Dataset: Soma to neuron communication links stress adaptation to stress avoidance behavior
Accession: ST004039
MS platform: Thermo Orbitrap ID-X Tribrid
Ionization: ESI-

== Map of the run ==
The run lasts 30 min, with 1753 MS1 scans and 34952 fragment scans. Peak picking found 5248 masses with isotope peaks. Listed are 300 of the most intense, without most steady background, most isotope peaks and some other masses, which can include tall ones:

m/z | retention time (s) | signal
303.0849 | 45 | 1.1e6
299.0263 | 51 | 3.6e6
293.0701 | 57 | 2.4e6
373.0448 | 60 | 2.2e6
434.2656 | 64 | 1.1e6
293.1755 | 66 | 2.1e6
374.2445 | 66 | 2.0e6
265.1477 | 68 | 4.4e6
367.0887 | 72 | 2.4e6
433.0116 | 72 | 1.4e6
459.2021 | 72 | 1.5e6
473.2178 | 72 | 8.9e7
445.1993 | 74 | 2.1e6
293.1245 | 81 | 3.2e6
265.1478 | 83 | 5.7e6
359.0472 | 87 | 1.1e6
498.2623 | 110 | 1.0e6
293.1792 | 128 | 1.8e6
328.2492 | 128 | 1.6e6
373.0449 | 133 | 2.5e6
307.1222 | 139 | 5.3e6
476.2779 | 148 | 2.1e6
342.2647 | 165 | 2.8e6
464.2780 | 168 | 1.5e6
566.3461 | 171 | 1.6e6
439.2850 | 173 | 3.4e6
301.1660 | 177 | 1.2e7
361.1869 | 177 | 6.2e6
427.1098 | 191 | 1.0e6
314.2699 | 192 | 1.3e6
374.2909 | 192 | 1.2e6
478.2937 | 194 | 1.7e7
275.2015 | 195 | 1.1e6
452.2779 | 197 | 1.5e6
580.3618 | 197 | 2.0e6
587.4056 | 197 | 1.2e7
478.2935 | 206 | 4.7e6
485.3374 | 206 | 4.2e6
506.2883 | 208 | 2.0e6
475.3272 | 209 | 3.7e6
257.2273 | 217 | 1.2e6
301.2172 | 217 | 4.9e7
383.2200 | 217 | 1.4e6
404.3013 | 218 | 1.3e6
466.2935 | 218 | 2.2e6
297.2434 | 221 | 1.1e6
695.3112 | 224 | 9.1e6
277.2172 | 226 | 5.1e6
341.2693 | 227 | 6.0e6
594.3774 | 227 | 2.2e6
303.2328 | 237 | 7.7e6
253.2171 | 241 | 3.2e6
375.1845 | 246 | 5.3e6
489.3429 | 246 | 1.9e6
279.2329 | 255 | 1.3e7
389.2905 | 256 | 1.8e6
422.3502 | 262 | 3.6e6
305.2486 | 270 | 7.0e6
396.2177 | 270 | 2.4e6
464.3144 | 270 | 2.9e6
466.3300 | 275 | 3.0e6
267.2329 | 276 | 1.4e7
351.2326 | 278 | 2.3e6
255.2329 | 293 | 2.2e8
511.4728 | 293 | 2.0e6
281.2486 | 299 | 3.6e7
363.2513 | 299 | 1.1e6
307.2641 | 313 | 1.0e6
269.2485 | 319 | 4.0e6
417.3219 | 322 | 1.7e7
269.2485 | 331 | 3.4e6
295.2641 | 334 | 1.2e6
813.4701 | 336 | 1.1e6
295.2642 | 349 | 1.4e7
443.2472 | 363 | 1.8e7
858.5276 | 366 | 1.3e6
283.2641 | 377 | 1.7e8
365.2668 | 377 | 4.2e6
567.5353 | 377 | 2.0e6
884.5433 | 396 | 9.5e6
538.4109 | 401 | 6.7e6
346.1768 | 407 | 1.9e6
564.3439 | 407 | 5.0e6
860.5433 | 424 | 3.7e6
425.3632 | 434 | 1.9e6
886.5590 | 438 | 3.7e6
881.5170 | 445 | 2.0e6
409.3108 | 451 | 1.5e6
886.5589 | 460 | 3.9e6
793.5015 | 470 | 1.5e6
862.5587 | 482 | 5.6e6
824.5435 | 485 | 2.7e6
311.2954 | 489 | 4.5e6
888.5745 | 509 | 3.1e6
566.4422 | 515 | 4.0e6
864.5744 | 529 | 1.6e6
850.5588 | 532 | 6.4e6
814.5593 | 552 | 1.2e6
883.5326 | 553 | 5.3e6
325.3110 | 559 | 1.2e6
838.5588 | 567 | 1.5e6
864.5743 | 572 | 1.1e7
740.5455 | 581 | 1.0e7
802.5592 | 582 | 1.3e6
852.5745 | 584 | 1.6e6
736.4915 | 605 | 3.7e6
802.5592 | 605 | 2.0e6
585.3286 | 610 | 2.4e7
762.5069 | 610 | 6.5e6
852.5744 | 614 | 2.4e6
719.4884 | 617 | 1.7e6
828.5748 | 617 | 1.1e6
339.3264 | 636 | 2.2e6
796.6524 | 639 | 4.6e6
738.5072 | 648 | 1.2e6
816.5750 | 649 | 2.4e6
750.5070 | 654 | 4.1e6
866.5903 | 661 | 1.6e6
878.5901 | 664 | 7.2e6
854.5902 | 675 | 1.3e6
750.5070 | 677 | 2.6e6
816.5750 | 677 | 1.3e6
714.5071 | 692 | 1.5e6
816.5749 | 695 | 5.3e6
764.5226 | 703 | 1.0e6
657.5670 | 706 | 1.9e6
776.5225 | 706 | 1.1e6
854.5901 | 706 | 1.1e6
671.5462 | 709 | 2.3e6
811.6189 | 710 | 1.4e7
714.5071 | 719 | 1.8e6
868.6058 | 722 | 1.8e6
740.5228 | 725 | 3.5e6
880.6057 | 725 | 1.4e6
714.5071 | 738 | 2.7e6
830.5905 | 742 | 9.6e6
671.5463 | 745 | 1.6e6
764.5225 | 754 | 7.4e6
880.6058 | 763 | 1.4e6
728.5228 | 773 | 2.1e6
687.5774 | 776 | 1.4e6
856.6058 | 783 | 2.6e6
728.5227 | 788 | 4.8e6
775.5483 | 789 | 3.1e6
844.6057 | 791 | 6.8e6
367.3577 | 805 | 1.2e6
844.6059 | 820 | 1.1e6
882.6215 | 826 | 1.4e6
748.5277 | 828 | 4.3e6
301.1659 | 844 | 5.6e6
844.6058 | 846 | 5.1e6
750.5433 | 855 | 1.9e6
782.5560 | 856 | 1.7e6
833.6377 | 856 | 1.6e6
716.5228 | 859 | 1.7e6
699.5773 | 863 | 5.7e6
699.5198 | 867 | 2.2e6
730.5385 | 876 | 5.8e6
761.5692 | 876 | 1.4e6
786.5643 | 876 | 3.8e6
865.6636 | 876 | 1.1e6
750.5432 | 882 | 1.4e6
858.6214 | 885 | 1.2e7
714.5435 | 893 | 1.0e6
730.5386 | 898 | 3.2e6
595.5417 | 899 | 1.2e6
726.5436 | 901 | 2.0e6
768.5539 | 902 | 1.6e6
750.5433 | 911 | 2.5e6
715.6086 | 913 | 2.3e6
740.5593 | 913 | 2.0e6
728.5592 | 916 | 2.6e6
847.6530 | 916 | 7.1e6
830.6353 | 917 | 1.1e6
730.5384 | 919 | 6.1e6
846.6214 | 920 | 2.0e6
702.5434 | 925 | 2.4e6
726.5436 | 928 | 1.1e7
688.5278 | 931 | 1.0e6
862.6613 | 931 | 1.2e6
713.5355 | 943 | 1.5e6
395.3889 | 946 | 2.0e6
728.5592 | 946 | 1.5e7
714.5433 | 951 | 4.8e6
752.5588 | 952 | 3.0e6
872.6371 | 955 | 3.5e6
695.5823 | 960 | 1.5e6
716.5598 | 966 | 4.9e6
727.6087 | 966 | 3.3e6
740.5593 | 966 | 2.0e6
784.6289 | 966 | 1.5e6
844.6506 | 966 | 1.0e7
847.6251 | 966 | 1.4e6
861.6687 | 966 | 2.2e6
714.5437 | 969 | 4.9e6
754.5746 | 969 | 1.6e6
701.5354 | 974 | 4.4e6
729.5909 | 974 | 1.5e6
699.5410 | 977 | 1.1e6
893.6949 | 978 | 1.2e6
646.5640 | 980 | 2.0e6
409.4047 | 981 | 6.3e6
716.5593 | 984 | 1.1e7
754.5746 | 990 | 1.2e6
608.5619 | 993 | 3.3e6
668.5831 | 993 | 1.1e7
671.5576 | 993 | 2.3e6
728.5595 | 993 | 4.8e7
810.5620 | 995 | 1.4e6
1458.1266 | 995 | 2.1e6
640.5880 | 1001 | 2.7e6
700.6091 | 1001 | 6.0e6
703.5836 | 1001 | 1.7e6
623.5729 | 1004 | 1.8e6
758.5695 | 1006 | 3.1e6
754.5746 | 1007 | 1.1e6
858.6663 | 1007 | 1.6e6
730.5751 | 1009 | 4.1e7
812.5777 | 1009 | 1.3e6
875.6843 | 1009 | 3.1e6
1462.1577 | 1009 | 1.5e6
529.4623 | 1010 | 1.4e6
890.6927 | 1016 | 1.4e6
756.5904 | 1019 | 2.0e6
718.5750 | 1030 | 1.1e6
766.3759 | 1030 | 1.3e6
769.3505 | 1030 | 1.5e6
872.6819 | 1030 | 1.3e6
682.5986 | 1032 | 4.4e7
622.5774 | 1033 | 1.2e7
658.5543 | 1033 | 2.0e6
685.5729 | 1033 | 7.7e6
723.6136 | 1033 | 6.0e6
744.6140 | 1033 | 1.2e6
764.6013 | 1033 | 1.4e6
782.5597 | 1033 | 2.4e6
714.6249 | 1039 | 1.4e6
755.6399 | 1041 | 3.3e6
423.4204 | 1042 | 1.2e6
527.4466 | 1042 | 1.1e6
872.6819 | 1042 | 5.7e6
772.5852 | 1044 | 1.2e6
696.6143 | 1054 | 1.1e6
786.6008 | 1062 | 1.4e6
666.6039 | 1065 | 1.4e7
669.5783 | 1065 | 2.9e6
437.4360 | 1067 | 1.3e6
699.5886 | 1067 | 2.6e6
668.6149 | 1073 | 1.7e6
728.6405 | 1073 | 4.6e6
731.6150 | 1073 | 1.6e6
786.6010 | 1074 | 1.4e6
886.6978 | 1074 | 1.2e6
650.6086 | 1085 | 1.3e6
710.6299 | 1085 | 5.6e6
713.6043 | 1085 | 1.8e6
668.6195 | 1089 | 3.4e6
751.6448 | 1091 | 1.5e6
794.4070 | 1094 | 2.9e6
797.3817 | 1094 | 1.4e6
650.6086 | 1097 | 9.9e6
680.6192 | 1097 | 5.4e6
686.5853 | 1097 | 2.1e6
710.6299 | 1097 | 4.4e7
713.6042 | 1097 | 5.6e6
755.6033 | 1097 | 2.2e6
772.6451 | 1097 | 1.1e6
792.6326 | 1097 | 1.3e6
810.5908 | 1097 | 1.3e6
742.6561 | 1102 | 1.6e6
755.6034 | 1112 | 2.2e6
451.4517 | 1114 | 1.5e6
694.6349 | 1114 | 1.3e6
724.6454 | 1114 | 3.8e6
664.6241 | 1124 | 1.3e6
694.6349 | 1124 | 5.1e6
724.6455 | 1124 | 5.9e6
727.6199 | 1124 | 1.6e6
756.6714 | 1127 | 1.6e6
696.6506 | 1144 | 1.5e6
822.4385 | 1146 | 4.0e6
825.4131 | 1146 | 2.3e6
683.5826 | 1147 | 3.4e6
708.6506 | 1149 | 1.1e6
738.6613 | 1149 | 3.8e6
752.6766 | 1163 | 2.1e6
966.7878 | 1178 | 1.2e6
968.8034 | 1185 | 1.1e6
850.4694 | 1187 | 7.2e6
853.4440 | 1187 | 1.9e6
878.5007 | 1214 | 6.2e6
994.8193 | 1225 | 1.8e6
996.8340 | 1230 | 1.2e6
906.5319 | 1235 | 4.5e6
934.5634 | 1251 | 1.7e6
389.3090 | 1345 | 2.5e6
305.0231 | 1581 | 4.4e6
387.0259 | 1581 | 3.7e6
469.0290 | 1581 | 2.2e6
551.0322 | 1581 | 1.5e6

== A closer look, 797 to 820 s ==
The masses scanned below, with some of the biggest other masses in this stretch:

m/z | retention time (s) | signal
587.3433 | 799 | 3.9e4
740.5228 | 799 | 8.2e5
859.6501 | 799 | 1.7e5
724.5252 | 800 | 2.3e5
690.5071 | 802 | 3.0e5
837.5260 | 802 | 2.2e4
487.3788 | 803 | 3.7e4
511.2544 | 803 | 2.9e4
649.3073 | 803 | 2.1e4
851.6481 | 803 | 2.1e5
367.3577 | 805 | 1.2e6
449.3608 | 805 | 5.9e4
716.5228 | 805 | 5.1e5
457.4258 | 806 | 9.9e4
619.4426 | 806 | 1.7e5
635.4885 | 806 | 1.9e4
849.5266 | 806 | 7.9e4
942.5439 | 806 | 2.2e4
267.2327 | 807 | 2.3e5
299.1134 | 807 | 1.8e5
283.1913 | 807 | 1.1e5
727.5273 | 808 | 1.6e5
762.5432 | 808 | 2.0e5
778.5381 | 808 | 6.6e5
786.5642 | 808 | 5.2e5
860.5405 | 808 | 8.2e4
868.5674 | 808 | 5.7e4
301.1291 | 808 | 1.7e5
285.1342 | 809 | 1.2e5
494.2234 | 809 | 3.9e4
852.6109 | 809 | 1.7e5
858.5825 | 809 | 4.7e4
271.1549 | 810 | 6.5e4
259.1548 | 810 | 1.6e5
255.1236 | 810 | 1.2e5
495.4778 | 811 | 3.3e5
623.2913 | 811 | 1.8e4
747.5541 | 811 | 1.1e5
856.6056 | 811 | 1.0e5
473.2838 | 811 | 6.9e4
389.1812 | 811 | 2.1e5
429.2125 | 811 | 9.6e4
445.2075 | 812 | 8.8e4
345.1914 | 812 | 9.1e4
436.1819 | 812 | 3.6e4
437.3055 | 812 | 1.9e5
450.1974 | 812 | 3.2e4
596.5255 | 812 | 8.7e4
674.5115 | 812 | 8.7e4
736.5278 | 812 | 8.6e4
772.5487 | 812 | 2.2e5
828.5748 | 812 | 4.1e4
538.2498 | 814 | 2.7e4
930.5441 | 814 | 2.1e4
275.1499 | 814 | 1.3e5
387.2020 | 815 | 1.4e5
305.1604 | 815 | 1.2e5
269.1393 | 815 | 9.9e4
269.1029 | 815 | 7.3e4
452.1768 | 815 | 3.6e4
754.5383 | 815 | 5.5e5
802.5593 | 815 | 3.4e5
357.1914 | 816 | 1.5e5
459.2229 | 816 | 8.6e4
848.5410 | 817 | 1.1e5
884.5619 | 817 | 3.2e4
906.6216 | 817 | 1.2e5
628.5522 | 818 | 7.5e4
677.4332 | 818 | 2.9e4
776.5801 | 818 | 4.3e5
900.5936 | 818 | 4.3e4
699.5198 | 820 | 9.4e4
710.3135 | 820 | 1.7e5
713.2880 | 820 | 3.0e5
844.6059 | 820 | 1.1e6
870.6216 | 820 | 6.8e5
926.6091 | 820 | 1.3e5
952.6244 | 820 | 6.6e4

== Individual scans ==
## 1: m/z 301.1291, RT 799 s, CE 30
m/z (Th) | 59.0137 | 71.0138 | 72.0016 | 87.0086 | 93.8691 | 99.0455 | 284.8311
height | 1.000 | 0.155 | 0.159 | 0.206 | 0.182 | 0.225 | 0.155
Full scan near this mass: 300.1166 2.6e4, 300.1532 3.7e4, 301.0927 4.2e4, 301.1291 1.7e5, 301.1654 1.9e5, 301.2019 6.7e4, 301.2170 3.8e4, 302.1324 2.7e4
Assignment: Tentative composition C14H21O7-. (p = 0.87) The spectrum may be mixed.
Fragment ions: 59.0137 C2H3O2-; 71.0138 C3H3O2-; 87.0086 C3H3O3-; 99.0455 C5H7O2-

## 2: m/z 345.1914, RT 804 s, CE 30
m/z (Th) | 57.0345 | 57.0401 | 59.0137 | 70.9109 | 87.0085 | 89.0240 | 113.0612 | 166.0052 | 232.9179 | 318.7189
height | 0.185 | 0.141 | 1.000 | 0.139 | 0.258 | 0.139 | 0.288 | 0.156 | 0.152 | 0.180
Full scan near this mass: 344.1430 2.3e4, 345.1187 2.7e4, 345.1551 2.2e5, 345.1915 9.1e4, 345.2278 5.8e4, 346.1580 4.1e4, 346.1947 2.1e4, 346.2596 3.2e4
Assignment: Composition C17H29O7-; not identified further. (p = 0.98).
Fragment ions: 57.0345 C3H5O-; 59.0137 C2H3O2-; 87.0085 C3H3O3-; 89.0240 C3H5O3-; 113.0612 C6H9O2-

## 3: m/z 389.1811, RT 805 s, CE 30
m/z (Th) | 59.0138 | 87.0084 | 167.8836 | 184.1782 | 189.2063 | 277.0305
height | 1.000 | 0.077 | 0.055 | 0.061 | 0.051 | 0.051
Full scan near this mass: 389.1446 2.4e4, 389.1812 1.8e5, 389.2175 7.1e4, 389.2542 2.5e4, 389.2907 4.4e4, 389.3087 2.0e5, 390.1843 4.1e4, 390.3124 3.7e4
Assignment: Composition C18H29O9-; not identified further. (p = 0.97).
Fragment ions: 59.0138 C2H3O2-; 87.0084 C3H3O3-

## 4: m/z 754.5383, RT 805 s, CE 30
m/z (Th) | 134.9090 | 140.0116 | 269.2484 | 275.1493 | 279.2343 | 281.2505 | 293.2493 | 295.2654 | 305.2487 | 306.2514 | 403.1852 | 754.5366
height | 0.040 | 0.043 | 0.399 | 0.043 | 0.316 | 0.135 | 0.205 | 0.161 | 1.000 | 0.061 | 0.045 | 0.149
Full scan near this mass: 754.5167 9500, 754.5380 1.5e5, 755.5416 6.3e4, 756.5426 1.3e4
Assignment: Level 3: PE 37:3 | C42H78NO8P | [M-H]-.
Fragment ions: 140.0116 C2H7NO4P-; 269.2484 C17H33O2-; 293.2493 C19H33O2-; 305.2487 C20H33O2-; 754.5366 C42H77NO8P- (precursor)

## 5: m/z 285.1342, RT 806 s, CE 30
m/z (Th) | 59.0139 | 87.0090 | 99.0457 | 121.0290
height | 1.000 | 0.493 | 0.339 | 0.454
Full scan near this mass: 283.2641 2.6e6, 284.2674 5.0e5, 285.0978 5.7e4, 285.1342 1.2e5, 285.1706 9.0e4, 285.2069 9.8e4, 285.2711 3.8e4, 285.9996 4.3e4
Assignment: Composition C14H21O6-; not identified further. (p = 0.98).
Fragment ions: 59.0139 C2H3O2-; 87.0090 C3H3O3-; 99.0457 C5H7O2-; 121.0290 C7H5O2-

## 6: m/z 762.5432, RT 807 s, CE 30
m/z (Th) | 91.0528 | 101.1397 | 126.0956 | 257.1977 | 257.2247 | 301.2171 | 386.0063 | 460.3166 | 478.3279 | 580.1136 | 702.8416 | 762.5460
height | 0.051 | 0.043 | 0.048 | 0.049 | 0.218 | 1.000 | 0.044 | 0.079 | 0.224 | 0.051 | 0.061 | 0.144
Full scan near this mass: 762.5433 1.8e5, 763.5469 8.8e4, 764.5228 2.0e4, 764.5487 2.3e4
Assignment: Likely formula C44H78NO7P ([M-H]-, ion C44H77NO7P-). (p = 0.89). Likely class: Glycerophospholipids. This scan alone may not settle the call.
Fragment ions: 301.2171 C20H29O2-; 762.5460 C44H77NO7P- (precursor)

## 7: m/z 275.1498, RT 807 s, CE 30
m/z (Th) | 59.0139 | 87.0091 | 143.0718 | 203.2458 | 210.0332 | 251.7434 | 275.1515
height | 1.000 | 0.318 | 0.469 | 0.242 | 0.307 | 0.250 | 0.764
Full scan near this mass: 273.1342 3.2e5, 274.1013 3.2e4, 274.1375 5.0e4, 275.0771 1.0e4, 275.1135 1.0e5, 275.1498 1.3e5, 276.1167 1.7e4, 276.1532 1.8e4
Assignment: Composition C13H23O6-; not identified further. (p = 0.98).
Fragment ions: 59.0139 C2H3O2-; 87.0091 C3H3O3-; 143.0718 C7H11O3-; 275.1515 C13H23O6- (precursor)

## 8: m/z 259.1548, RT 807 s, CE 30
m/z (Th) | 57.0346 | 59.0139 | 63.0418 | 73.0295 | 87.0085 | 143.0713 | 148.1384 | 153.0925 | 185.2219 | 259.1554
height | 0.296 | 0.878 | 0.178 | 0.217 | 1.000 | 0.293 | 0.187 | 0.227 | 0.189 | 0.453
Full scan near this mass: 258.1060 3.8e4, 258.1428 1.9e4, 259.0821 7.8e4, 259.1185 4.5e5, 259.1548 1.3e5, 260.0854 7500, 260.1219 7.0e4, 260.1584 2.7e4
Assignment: Composition C13H23O5-; not identified further. (p = 0.99).
Fragment ions: 57.0346 C3H5O-; 59.0139 C2H3O2-; 73.0295 C3H5O2-; 87.0085 C3H3O3-; 143.0713 C7H11O3-; 153.0925 C9H13O2-; 259.1554 C13H23O5- (precursor)

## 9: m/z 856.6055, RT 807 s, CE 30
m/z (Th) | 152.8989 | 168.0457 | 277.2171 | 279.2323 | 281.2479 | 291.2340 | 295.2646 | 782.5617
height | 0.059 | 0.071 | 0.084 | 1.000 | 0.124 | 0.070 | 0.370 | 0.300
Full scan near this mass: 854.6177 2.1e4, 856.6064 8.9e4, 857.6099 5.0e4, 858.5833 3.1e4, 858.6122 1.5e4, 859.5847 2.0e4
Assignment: Likely formula C45H84NO8P ([M+CH3COO]-, ion C47H87NO10P-). (p = 0.90). Likely class: Glycerophospholipids.
Fragment ions: 168.0457 C11H6NO-; 277.2171 C18H29O2-; 279.2323 C18H31O2-; 281.2479 C18H33O2-; 295.2646 C19H35O2-

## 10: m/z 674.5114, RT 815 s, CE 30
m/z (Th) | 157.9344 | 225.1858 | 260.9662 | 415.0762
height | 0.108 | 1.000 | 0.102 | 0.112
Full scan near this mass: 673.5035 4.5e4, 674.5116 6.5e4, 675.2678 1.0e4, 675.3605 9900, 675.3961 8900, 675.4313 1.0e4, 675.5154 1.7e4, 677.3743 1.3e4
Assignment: Probably PE O-32:1, C37H74NO7P, as [M-H]-. (p = 0.72).
Fragment ions: 225.1858 C14H25O2-

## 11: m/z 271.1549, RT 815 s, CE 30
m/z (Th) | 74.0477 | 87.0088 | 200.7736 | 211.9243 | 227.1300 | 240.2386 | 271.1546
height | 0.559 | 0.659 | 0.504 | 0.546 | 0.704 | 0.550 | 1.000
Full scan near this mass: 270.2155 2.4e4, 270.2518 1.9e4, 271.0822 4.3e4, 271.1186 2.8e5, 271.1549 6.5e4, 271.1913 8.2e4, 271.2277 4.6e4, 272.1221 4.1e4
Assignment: Tentative composition C14H23O5-. This scan alone may not settle the call. The spectrum may be mixed.

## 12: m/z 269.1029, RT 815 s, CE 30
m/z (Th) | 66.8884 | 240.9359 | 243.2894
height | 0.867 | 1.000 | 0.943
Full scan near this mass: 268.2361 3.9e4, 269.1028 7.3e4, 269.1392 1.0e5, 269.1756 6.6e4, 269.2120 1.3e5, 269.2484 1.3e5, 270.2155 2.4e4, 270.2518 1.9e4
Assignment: Tentative composition C13H17O6-. This scan alone may not settle the call. The spectrum may be mixed.

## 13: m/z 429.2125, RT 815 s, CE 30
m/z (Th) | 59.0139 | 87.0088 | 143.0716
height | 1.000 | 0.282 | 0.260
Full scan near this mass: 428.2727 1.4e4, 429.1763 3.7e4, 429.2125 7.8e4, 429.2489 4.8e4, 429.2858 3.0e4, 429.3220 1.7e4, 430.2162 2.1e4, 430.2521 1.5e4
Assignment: Tentative composition C21H33O9-. (p = 0.72) The spectrum may be mixed.
Fragment ions: 59.0139 C2H3O2-; 87.0088 C3H3O3-; 143.0716 C7H11O3-

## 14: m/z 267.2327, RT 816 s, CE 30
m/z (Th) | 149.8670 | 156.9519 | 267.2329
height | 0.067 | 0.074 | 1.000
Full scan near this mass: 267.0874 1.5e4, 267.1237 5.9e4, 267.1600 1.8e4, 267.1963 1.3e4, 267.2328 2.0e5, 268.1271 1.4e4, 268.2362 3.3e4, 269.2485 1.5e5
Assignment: Composition C17H31O2-; not identified further. May be an in-source fragment.

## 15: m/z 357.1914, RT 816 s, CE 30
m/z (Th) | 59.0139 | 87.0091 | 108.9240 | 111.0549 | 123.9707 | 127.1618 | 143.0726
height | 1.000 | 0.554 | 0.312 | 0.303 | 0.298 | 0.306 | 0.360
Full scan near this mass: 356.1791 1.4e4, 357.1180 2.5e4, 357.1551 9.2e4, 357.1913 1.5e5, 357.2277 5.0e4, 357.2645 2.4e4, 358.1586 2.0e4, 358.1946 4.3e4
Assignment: Composition C18H29O7-; not identified further. This scan alone may not settle the call. The spectrum may be mixed.

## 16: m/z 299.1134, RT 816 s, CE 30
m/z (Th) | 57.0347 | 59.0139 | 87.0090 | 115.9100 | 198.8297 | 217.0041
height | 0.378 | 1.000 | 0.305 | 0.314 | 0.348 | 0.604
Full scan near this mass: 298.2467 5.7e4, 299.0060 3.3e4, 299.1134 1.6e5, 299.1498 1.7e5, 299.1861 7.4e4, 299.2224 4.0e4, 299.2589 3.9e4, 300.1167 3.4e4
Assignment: Tentative composition C14H19O7-. (p = 0.51) The spectrum may be mixed.
Fragment ions: 57.0347 C3H5O-; 59.0139 C2H3O2-; 87.0090 C3H3O3-

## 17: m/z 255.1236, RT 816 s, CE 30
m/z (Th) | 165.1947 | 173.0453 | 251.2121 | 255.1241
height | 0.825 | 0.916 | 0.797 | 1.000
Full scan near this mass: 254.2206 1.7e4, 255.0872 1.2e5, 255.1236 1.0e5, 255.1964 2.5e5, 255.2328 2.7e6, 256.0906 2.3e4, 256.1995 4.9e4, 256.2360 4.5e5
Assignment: Composition C13H19O5-; not identified further. This scan alone may not settle the call. The spectrum may be mixed.

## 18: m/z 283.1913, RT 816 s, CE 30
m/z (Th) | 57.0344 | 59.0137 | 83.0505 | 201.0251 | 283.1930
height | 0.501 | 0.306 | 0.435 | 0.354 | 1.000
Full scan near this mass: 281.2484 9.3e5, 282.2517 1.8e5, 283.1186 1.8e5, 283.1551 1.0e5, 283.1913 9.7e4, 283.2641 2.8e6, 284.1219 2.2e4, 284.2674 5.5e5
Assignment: Tentative composition C16H27O4-. (p = 0.61) The spectrum may be mixed.
Fragment ions: 57.0344 C3H5O-; 59.0137 C2H3O2-; 83.0505 C5H7O-; 283.1930 C16H27O4- (precursor)

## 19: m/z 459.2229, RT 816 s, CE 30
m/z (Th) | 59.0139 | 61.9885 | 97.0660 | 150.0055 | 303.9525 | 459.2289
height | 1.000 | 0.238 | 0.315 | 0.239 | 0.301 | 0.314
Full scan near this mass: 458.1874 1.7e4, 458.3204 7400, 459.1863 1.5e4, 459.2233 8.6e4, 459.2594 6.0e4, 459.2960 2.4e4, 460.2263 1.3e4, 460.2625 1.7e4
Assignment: Composition C22H35O10-; not identified further. This scan alone may not settle the call. (p = 0.91) The spectrum may be mixed.
Fragment ions: 59.0139 C2H3O2-; 97.0660 C6H9O-; 459.2289 C22H35O10- (precursor)

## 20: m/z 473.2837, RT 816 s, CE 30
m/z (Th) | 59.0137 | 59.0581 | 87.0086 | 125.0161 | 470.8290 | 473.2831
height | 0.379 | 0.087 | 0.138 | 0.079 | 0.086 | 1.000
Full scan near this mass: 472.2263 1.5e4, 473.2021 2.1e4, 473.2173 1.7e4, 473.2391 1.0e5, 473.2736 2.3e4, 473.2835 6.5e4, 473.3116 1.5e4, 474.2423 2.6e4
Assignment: Formula: undetermined. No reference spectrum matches. The spectrum may be mixed.

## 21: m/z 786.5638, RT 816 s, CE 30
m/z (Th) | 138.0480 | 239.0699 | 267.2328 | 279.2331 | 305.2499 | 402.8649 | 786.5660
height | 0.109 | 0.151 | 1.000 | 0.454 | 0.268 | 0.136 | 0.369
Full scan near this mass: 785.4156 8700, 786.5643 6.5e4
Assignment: Tentatively the lipid PC O-34:3 (C42H80NO7P, [M+HCOO]-). (p = 0.63).
Fragment ions: 239.0699 C8H16O6P-; 267.2328 C17H31O2-; 279.2331 C18H31O2-; 786.5660 C43H81NO9P- (precursor)

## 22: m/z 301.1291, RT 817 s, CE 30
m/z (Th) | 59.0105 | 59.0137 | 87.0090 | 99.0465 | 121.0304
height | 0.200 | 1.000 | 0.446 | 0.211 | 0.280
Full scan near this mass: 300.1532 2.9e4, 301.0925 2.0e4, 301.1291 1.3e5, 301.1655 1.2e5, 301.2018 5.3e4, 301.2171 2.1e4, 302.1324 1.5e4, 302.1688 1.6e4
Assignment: Composition C14H21O7-; not identified further. This scan alone may not settle the call. (p = 0.96) The spectrum may be mixed.
Fragment ions: 59.0137 C2H3O2-; 87.0090 C3H3O3-; 121.0304 C7H5O2-

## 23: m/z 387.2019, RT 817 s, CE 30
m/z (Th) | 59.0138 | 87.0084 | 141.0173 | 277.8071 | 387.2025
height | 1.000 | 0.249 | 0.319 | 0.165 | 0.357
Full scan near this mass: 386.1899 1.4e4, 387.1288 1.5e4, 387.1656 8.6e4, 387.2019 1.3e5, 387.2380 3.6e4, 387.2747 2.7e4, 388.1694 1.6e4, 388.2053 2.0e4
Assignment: Tentative composition C19H31O8-. (p = 0.57) The spectrum may be mixed.
Fragment ions: 59.0138 C2H3O2-; 87.0084 C3H3O3-; 387.2025 C19H31O8- (precursor)

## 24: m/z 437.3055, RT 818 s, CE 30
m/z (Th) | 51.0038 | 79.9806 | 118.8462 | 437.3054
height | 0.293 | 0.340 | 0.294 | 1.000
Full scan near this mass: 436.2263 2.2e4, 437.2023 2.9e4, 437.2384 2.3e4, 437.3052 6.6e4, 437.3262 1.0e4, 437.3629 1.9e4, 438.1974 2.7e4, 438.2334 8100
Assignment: Tentative composition C29H41O3-. This scan alone may not settle the call. The spectrum may be mixed.

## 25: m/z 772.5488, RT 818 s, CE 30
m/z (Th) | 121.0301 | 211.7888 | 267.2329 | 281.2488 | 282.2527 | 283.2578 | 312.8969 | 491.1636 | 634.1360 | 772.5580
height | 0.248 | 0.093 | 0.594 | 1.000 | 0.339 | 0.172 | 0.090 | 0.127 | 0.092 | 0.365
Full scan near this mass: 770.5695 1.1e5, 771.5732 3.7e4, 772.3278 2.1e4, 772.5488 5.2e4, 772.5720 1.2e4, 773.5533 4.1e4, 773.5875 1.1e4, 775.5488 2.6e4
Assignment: Tentative composition C42H79NO9P-. (p = 0.59).
Fragment ions: 121.0301 C7H5O2-; 267.2329 C17H31O2-; 281.2488 C18H33O2-; 772.5580 C42H79NO9P- (precursor)

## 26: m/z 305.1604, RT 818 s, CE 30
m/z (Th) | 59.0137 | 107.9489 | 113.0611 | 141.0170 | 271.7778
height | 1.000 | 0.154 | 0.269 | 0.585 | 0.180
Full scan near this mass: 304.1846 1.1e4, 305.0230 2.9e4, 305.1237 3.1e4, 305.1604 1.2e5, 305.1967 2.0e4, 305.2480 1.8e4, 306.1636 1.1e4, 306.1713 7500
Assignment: Tentative composition C14H25O7-. This scan alone may not settle the call. (p = 0.80).
Fragment ions: 59.0137 C2H3O2-; 113.0611 C6H9O2-

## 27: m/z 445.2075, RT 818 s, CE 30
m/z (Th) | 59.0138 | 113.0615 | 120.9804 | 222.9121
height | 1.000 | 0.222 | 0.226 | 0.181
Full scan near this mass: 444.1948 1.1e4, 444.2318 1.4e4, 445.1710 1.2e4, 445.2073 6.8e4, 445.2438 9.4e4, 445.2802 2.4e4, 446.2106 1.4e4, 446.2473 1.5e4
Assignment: Tentative composition C21H33O10-. This scan alone may not settle the call. (p = 0.77) The spectrum may be mixed.
Fragment ions: 59.0138 C2H3O2-; 113.0615 C6H9O2-

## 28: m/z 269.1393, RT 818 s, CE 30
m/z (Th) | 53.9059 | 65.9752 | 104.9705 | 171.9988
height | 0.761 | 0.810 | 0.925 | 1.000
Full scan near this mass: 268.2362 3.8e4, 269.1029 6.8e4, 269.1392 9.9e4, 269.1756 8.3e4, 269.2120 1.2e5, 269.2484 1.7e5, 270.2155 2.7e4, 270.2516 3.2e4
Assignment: Tentative composition C14H21O5-. This scan alone may not settle the call. The spectrum may be mixed.

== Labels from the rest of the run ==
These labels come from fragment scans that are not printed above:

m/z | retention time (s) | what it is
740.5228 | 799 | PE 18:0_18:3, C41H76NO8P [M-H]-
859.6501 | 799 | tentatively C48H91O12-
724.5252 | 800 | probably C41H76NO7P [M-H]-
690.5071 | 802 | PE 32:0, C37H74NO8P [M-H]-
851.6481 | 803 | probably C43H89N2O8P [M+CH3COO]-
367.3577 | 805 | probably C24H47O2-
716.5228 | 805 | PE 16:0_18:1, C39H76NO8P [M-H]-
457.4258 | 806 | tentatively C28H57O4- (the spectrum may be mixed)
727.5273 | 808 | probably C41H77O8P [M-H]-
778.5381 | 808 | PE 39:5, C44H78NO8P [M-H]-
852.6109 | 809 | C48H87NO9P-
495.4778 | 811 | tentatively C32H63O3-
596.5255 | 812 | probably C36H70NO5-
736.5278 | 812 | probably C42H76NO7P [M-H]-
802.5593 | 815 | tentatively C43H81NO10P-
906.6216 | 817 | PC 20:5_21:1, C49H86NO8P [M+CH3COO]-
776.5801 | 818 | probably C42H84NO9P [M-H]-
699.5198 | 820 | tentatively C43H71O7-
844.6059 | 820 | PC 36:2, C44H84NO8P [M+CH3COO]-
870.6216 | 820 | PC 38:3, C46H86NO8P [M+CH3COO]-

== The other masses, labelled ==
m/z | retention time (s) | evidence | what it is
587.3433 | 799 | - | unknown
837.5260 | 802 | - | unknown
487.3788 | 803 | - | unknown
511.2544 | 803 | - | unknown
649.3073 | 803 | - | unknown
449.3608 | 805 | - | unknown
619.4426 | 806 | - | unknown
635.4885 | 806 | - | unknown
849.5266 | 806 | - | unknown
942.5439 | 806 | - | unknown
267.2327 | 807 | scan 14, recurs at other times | probably C17H31O2- (perhaps background, or a peak's tail)
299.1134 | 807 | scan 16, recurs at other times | tentatively C14H19O7- (the spectrum may be mixed) (perhaps background, or a peak's tail)
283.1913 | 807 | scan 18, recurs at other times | tentatively C16H27O4- (the spectrum may be mixed) (perhaps background, or a peak's tail)
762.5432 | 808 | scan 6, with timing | probably C44H78NO7P [M-H]-, though it may just be [M+Na-2H]- of the molecule that gives 786.5642 (tentatively PC O-34:3)
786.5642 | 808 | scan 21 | tentatively PC O-34:3, C42H80NO7P [M+HCOO]-
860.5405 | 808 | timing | probably [M-H+CH3COONa]- of the molecule that gives 778.5381 (PE 39:5)
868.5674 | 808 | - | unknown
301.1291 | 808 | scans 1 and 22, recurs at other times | tentatively C14H21O7- (the spectrum may be mixed) (perhaps background, or a peak's tail)
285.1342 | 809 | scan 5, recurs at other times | C14H21O6- (perhaps background, or a peak's tail)
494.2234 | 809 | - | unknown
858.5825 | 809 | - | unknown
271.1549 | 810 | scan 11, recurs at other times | tentatively C14H23O5- (the spectrum may be mixed) (perhaps background, or a peak's tail)
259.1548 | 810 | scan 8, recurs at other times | C13H23O5- (perhaps background, or a peak's tail)
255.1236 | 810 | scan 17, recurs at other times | probably C13H19O5- (the spectrum may be mixed) (perhaps background, or a peak's tail)
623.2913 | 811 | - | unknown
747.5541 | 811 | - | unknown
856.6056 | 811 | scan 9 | probably C45H84NO8P [M+CH3COO]-
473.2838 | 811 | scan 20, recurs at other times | unknown (perhaps background, or a peak's tail)
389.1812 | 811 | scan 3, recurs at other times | C18H29O9- (perhaps background, or a peak's tail)
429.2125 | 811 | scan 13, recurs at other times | tentatively C21H33O9- (the spectrum may be mixed) (perhaps background, or a peak's tail)
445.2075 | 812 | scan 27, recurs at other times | tentatively C21H33O10- (the spectrum may be mixed) (perhaps background, or a peak's tail)
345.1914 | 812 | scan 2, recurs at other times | C17H29O7- (perhaps background, or a peak's tail)
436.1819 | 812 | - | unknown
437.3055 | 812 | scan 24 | tentatively C29H41O3- (the spectrum may be mixed)
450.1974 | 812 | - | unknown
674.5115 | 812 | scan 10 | likely PE O-32:1, C37H74NO7P [M-H]-
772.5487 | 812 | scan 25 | tentatively C42H79NO9P-
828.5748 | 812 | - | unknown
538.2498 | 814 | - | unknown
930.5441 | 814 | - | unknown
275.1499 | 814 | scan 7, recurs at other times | C13H23O6- (perhaps background, or a peak's tail)
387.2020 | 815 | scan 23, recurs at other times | tentatively C19H31O8- (the spectrum may be mixed) (perhaps background, or a peak's tail)
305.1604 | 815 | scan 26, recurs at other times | tentatively C14H25O7- (perhaps background, or a peak's tail)
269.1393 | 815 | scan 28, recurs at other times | tentatively C14H21O5- (the spectrum may be mixed) (perhaps background, or a peak's tail)
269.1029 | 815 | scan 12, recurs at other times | tentatively C13H17O6- (the spectrum may be mixed) (perhaps background, or a peak's tail)
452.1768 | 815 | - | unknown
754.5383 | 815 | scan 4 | PE 37:3, C42H78NO8P [M-H]-
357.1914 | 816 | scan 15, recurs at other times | probably C18H29O7- (the spectrum may be mixed) (perhaps background, or a peak's tail)
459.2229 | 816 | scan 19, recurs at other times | probably C22H35O10- (the spectrum may be mixed) (perhaps background, or a peak's tail)
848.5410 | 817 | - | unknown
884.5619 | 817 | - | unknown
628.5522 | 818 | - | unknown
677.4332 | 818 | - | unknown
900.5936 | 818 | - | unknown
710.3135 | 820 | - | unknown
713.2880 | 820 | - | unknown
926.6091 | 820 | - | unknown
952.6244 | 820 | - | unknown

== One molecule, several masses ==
- At 808 s, 2 masses probably come from one molecule, PE 39:5 (C44H78NO8P): 778.5381 [M-H]- and 860.5405 [M-H+CH3COONa]-.